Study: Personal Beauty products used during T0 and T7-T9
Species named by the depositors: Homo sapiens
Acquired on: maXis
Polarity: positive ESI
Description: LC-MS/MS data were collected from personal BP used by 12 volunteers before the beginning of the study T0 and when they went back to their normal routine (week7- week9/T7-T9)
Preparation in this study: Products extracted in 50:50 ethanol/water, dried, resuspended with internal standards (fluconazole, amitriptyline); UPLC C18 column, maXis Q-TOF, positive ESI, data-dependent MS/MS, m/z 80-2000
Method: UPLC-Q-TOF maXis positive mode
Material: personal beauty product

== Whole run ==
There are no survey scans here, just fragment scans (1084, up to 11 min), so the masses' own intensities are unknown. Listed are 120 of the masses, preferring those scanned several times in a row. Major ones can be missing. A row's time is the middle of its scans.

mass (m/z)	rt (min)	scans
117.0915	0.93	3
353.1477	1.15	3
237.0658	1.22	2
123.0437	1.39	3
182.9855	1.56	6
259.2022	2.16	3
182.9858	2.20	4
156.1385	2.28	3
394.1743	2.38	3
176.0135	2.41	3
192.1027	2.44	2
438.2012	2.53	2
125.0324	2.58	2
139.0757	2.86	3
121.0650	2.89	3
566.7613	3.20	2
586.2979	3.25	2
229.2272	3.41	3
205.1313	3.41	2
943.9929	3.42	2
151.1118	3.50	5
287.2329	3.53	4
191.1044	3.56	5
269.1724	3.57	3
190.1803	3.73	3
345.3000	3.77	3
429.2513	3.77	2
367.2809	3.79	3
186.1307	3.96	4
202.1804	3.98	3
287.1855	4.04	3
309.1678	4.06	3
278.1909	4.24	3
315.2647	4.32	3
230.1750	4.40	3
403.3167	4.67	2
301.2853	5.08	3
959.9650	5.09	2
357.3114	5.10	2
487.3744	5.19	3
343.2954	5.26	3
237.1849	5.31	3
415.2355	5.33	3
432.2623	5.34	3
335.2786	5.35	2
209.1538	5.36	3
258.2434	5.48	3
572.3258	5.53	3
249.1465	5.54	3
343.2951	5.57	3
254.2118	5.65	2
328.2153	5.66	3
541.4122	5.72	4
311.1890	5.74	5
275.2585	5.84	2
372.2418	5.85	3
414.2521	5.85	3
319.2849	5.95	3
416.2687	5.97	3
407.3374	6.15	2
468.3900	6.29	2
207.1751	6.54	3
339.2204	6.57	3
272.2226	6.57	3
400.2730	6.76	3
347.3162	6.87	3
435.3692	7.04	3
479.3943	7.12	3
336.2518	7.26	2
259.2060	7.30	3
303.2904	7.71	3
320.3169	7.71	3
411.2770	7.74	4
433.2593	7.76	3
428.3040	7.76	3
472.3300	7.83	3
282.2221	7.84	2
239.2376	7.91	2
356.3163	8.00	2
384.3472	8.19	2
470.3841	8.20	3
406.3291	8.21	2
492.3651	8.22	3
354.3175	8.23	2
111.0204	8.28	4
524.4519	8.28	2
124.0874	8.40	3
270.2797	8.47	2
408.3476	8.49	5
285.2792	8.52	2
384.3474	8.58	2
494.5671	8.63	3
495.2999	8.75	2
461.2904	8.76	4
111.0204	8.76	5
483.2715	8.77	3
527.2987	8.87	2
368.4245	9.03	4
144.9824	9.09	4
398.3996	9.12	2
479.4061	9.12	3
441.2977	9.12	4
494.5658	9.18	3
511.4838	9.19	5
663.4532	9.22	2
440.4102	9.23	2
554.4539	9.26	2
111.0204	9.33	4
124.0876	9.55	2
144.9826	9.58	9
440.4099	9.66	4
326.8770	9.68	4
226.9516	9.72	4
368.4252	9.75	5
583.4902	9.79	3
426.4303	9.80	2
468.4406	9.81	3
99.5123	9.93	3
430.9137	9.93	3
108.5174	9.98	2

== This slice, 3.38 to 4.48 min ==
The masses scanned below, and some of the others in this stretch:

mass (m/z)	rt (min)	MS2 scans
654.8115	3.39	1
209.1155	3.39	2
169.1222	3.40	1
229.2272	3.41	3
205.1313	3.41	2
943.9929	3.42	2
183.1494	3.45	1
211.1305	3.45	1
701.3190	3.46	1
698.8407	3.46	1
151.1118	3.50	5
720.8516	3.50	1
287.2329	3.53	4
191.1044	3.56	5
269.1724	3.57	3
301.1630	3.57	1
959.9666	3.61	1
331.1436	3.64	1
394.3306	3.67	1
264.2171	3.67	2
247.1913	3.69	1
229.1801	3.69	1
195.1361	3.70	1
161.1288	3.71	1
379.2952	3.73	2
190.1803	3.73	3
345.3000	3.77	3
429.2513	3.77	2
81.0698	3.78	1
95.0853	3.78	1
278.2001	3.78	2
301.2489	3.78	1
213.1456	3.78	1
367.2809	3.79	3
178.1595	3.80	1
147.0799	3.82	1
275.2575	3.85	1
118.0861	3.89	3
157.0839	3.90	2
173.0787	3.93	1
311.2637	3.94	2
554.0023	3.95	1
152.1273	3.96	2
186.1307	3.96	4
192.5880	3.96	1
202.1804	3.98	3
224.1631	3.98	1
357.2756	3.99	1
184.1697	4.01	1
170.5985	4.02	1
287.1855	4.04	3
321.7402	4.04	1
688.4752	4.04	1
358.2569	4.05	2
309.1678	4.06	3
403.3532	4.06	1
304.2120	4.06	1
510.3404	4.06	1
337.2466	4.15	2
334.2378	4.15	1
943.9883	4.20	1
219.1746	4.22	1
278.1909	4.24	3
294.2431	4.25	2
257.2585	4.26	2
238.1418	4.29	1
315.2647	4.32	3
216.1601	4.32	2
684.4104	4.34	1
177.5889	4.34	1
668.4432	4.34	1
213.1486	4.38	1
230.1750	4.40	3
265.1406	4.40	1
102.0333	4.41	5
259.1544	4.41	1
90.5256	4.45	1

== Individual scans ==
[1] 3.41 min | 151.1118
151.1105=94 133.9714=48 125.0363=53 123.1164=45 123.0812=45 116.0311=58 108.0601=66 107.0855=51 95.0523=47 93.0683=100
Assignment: The ion is C10H15O+. Much of the strong signal is not assigned to this ion.

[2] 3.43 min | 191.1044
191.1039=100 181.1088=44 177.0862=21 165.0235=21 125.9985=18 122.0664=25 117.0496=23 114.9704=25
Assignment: The ion is C10H16NaO2+. Another ion of the same compound would help confirm this. Much of the strong signal is not assigned to this ion.

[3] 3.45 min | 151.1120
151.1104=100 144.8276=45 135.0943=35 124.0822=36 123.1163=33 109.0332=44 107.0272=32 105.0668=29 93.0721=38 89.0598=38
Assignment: Ion formula probably C10H15O+. Much of the strong signal is not assigned to this ion.

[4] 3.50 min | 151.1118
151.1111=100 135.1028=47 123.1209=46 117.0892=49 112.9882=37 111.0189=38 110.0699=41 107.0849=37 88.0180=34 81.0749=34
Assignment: Ion formula probably C10H15O+. Much of the strong signal is not assigned to this ion.

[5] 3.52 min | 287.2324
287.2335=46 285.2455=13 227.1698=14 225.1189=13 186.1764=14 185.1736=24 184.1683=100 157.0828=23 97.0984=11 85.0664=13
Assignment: The ion is C15H31N2O3+. This scan alone may not settle the call.

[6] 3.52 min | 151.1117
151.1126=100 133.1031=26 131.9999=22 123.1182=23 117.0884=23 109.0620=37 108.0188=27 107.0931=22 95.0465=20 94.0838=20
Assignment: Ion formula probably C10H15O+. Much of the strong signal is not assigned to this ion.

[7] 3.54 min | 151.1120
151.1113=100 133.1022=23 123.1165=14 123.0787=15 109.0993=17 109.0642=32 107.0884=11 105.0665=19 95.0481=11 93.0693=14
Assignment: The ion is C10H15O+.

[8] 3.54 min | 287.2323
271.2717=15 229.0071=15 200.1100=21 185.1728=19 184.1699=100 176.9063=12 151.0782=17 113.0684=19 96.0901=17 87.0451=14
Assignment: Ion formula probably C15H31N2O3+. This scan alone may not settle the call.

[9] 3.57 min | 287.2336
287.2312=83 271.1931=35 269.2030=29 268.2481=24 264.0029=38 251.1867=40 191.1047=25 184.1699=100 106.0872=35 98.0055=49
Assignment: Ion formula probably C15H31N2O3+. This scan alone may not settle the call. Much of the strong signal is not assigned to this ion.

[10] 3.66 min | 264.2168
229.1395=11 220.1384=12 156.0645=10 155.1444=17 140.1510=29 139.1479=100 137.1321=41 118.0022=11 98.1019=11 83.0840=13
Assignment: Formula candidates: C13H30NO4+ 0.17.

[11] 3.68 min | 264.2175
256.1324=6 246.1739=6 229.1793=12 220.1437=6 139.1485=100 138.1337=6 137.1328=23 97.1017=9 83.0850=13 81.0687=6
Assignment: Ion formula probably C13H30NO4+.
Peaks: 81.0687 C6H9+; 83.0850 C6H11+; 97.1017 C7H13+; 137.1328 C10H17+; 139.1485 C10H19+; 229.1793 C13H25O3+ (loss of H2O + NH3)

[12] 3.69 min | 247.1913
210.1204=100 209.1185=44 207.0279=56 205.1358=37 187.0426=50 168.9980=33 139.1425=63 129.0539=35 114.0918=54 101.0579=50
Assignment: Ion formula probably C13H27O4+. Another ion of the same compound would help confirm this. Much of the strong signal is not assigned to this ion.

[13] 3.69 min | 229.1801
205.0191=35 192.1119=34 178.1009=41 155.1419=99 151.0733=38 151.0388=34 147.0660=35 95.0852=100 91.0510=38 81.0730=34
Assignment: Ion formula probably C13H25O3+. Much of the strong signal is not assigned to this ion.

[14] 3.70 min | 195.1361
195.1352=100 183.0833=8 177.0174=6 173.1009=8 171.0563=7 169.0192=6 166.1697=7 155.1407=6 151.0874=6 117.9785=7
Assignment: The ion is C10H20NaO2+. Another ion of the same compound would help confirm this.

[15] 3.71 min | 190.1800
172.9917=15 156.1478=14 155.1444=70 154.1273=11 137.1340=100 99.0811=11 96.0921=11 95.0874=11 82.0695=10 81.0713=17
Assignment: The ion is C10H24NO2+. This scan alone may not settle the call. Much of the strong signal is not assigned to this ion.

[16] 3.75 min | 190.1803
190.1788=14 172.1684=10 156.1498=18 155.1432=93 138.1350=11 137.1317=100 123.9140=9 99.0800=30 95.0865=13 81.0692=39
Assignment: C10H24NO2+; most likely C10H20O2 as [M+NH4]+. No structure assigned.
Peaks: 81.0692 C6H9+; 95.0865 C7H11+; 99.0800 C6H11O+; 137.1317 C10H17+ (loss of 2 H2O + NH3); 155.1432 C10H19O+ (loss of H2O + NH3); 172.1684 C10H22NO+ (loss of H2O); 190.1788 C10H24NO2+ precursor
Ranked candidates for C10H20O2 [M+NH4]+: Hydroxycitronellal, CC(CC=O)CCCC(C)(C)O (0.34); Terpin, CC1(O)CCC(C(C)(C)O)CC1 (0.17); 1-hydroxymenthol, CC(C)C1CCC(C)(O)CC1O (0.07); 2,2,5,5-tetramethylcyclohexane-1,3-diol, CC1(C)CC(O)C(C)(C)C(O)C1 (0.06); not listed (0.36)

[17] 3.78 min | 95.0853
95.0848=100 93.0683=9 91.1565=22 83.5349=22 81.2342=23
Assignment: Ion formula probably C7H11+. Possibly formed in the source.

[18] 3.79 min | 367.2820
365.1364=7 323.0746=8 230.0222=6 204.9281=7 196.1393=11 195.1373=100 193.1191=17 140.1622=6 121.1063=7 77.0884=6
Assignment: Comes out with scan 16, and together they fit one molecule, C10H20O2, as [M+NH4]+ there and [2M+Na]+ here. The ion is then C20H40NaO4+.
Peaks: 193.1191 C10H18NaO2+; 195.1373 C12H19O2+

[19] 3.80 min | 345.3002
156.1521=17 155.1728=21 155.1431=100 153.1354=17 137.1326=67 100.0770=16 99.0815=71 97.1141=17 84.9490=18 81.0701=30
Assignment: Elutes with scan 16, and the two masses fit one molecule, C10H20O2, as [M+NH4]+ there and [2M+H]+ here. The ion is then C20H41O4+.

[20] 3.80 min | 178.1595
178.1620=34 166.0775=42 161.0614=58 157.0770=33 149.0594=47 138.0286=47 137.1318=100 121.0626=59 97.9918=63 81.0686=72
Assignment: Ion formula probably C12H20N+. Much of the strong signal is not assigned to this ion.

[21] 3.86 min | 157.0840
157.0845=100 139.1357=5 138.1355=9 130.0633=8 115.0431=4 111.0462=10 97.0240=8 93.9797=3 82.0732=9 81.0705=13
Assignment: Ion formula probably C6H14NaO3+. Another ion of the same compound would help confirm this.

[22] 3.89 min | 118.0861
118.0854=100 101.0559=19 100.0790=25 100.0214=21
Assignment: The ion is C5H12NO2+.

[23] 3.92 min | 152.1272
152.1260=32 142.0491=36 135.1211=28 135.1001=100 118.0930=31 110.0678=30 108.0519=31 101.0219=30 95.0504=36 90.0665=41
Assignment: The ion is C6H18NO3+. This scan alone may not settle the call. Much of the strong signal is not assigned to this ion.

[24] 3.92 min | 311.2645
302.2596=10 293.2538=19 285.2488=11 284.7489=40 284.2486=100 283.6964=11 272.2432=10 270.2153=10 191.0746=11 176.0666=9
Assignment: Precursor loses H2O to 293.2538.

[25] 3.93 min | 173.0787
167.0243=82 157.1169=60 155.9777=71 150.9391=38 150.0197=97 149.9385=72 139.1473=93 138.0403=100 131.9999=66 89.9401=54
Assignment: Precursor loses H2O + NH3 to 138.0403.

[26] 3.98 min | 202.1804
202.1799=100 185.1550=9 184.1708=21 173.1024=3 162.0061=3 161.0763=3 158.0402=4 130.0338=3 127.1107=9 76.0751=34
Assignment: Ion formula probably C11H24NO2+. This scan alone may not settle the call.
Peaks: 76.0751 C3H10NO+; 127.1107 C8H15O+ (loss of C3H9NO); 184.1708 C11H22NO+ (loss of H2O); 185.1550 C11H21O2+ (loss of NH3); 202.1799 C11H24NO2+ precursor
Ranked candidates for C11H20O2 [M+NH4]+: delta-Undecalactone, CCCCCCC1CCCC(=O)O1 (0.11); gamma-Undecalactone, CCCCCCCC1CCC(=O)O1 (0.04); CCCCCCC1(C)CCC(=O)O1 (0.04); not listed (0.81)

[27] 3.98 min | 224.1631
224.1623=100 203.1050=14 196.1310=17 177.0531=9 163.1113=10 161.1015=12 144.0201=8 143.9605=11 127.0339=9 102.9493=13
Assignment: Ion formula probably C11H23NNaO2+. Another ion of the same compound would help confirm this.

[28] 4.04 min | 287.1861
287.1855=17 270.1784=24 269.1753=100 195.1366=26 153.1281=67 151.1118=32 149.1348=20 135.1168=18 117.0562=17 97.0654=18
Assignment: Ion formula probably C15H27O5+.
Peaks: 97.0654 C6H9O+; 135.1168 C10H15+; 151.1118 C10H15O+; 153.1281 C10H17O+; 195.1366 C12H19O2+ (loss of C3H8O3); 269.1753 C15H25O4+ (loss of H2O); 287.1855 C15H27O5+ precursor

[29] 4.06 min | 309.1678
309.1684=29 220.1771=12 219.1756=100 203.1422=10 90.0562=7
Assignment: Ion formula probably C15H26NaO5+. Another ion of the same compound would help confirm this.

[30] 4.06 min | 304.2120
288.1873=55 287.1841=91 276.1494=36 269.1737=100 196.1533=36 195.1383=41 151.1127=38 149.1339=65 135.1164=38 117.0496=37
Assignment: Ion formula probably C15H30NO5+. Much of the strong signal is not assigned to this ion.

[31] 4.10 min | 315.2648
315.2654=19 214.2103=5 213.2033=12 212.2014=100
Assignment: The ion is C17H35N2O3+. This scan alone may not settle the call.
Peaks: 212.2014 C13H26NO+; 315.2654 C17H35N2O3+ precursor
Ranked candidates for C17H34N2O3 [M+H]+: 2-[3-(decanoylamino)propyl-dimethylazaniumyl]acetate, CCCCCCCCCC(=O)NCCC[N+](C)(C)CC(=O)[O-] (0.47); not listed (0.53)

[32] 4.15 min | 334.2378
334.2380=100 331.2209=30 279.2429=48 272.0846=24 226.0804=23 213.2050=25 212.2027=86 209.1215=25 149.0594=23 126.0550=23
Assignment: Ion formula probably C20H32NO3+. Much of the strong signal is not assigned to this ion.

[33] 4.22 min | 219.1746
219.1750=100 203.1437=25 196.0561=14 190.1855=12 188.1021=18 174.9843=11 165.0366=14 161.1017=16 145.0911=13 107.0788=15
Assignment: Ion formula probably C15H23O+. Another ion of the same compound would help confirm this. Much of the strong signal is not assigned to this ion.

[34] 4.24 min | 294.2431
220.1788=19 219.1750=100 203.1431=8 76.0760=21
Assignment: Small ions: 76.0760 C3H10NO+. Formula candidates: C18H32NO2+ 0.27.

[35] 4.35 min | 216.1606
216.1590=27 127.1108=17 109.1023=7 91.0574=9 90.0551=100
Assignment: Small ions: 109.1023 C8H13+, 90.0551 C3H8NO2+. Formula candidates: C11H22NO3+ 0.50. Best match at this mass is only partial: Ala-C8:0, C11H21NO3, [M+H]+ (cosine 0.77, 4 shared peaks).

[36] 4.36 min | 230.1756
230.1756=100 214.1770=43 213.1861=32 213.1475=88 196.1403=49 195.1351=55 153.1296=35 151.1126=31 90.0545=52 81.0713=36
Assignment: The ion is C12H24NO3+.

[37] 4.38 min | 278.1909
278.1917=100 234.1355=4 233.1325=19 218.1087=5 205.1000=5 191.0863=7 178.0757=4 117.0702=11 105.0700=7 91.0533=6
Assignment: The ion is C20H24N+. Likely class: Dibenzocycloheptenes.
Peaks: 91.0533 C7H7+; 105.0700 C8H9+; 117.0702 C9H9+; 191.0863 C15H11+ (loss of C5H13N); 205.1000 C16H13+ (loss of C4H11N); 233.1325 C18H17+ (loss of C2H7N); 278.1917 C20H24N+ precursor

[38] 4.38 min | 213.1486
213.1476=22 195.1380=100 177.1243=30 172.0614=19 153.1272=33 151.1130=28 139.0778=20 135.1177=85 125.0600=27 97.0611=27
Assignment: [M+H]+ of C12H20O3; best candidate, uncertain: Dihydrojasmonic Acid, CCCCCC1C(=O)CCC1CC(=O)O.

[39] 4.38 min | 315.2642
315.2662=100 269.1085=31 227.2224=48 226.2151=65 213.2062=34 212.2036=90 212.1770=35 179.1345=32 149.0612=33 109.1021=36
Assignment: The ion is C17H35N2O3+. This scan alone may not settle the call. Much of the strong signal is not assigned to this ion.

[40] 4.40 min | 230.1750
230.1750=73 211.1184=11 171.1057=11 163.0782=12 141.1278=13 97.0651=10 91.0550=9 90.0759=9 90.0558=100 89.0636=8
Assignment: Comes out with scan 38, and together they fit one molecule, C12H20O3, as [M+H]+ there and [M+NH4]+ here. So this ion is probably C12H24NO3+.
Peaks: 90.0558 C3H8NO2+; 91.0550 C7H7+; 97.0651 C6H9O+; 141.1278 C9H17O+ (loss of C3H7NO2); 230.1750 C12H24NO3+ precursor

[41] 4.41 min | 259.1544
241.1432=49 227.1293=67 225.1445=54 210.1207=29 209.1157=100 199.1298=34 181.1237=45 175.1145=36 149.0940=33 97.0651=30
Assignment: Ion formula probably C13H23O5+. Much of the strong signal is not assigned to this ion.

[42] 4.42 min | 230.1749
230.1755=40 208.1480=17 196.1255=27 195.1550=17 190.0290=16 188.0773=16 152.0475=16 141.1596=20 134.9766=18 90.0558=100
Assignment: Comes out with scan 38, and the two masses fit one molecule, C12H20O3, as [M+H]+ there and [M+NH4]+ here. So this ion is probably C12H24NO3+.

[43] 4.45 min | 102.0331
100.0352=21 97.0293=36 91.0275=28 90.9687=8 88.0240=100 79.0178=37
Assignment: Not annotated.

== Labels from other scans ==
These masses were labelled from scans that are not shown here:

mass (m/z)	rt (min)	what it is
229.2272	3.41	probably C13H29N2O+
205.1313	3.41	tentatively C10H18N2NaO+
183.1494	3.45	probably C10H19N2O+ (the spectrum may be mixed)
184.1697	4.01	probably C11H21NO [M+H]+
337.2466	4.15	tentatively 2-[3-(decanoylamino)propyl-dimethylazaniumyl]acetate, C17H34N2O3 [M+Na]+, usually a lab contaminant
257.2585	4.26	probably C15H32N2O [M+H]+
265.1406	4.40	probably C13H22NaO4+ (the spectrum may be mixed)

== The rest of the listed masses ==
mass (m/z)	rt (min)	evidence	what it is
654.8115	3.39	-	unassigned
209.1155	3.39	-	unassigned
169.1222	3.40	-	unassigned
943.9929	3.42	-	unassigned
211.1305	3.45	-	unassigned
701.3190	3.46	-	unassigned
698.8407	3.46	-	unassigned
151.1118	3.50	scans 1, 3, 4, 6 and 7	probably C10H15O+ (the spectrum may be mixed)
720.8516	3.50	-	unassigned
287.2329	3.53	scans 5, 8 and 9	probably C15H31N2O3+
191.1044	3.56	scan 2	probably C10H16NaO2+ (the spectrum may be mixed)
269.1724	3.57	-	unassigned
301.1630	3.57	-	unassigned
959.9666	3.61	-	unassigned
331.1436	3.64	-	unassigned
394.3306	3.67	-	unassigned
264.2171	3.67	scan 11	tentatively C13H30NO4+
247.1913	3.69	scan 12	tentatively C13H27O4+ (the spectrum may be mixed)
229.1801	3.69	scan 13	tentatively C13H25O3+ (the spectrum may be mixed)
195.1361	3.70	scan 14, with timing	probably [M+Na]+ of the molecule that gives 190.1803 (C10H20O2)
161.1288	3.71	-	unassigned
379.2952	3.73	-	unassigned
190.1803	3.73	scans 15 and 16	probably C10H20O2 [M+NH4]+
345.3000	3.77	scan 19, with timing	probably [2M+H]+ of the molecule that gives 190.1803 (C10H20O2)
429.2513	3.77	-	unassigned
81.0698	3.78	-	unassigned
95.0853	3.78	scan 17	tentatively C7H11+
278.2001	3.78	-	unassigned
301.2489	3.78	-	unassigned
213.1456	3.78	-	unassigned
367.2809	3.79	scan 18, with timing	probably [2M+Na]+ of the molecule that gives 190.1803 (C10H20O2)
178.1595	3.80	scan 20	tentatively C12H20N+ (the spectrum may be mixed)
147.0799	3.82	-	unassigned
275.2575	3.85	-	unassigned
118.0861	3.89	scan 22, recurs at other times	probably C5H12NO2+ (perhaps background, or a peak's tail)
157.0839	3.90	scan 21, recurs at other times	tentatively C6H14NaO3+ (perhaps background, or a peak's tail)
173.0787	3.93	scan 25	unassigned
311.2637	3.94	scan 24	unassigned
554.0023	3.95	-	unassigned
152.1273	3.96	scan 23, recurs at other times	probably C6H18NO3+ (the spectrum may be mixed) (perhaps background, or a peak's tail)
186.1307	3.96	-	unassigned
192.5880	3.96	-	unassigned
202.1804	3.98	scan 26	tentatively C11H24NO2+
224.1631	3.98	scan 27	tentatively C11H23NNaO2+
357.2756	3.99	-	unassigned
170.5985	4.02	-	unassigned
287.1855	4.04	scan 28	tentatively C15H27O5+
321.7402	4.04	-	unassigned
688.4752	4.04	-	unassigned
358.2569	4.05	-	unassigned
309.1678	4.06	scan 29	tentatively C15H26NaO5+
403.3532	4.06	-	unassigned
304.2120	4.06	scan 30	tentatively C15H30NO5+ (the spectrum may be mixed)
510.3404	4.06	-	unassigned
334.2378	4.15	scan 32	tentatively C20H32NO3+ (the spectrum may be mixed)
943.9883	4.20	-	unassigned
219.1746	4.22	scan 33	tentatively C15H23O+ (the spectrum may be mixed)
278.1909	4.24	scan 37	C20H24N+
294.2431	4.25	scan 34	unassigned
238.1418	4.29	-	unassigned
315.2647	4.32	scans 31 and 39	probably C17H35N2O3+
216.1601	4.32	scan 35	unassigned
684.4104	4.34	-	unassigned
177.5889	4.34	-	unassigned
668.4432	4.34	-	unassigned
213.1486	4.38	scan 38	tentatively Dihydrojasmonic Acid, C12H20O3 [M+H]+
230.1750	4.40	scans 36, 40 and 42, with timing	probably [M+NH4]+ of the molecule that gives 213.1486 (tentatively Dihydrojasmonic Acid)
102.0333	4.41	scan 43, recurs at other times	unassigned (perhaps background, or a peak's tail)
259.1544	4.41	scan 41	tentatively C13H23O5+ (the spectrum may be mixed)
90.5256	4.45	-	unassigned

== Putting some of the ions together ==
- At 3.73 min, 4 masses probably come from one molecule, C10H20O2: 190.1803 [M+NH4]+, 195.1361 [M+Na]+, 345.3000 [2M+H]+ and 367.2809 [2M+Na]+.
- At 4.38 min, 2 masses probably come from one molecule, tentatively Dihydrojasmonic Acid (C12H20O3): 213.1486 [M+H]+ and 230.1750 [M+NH4]+.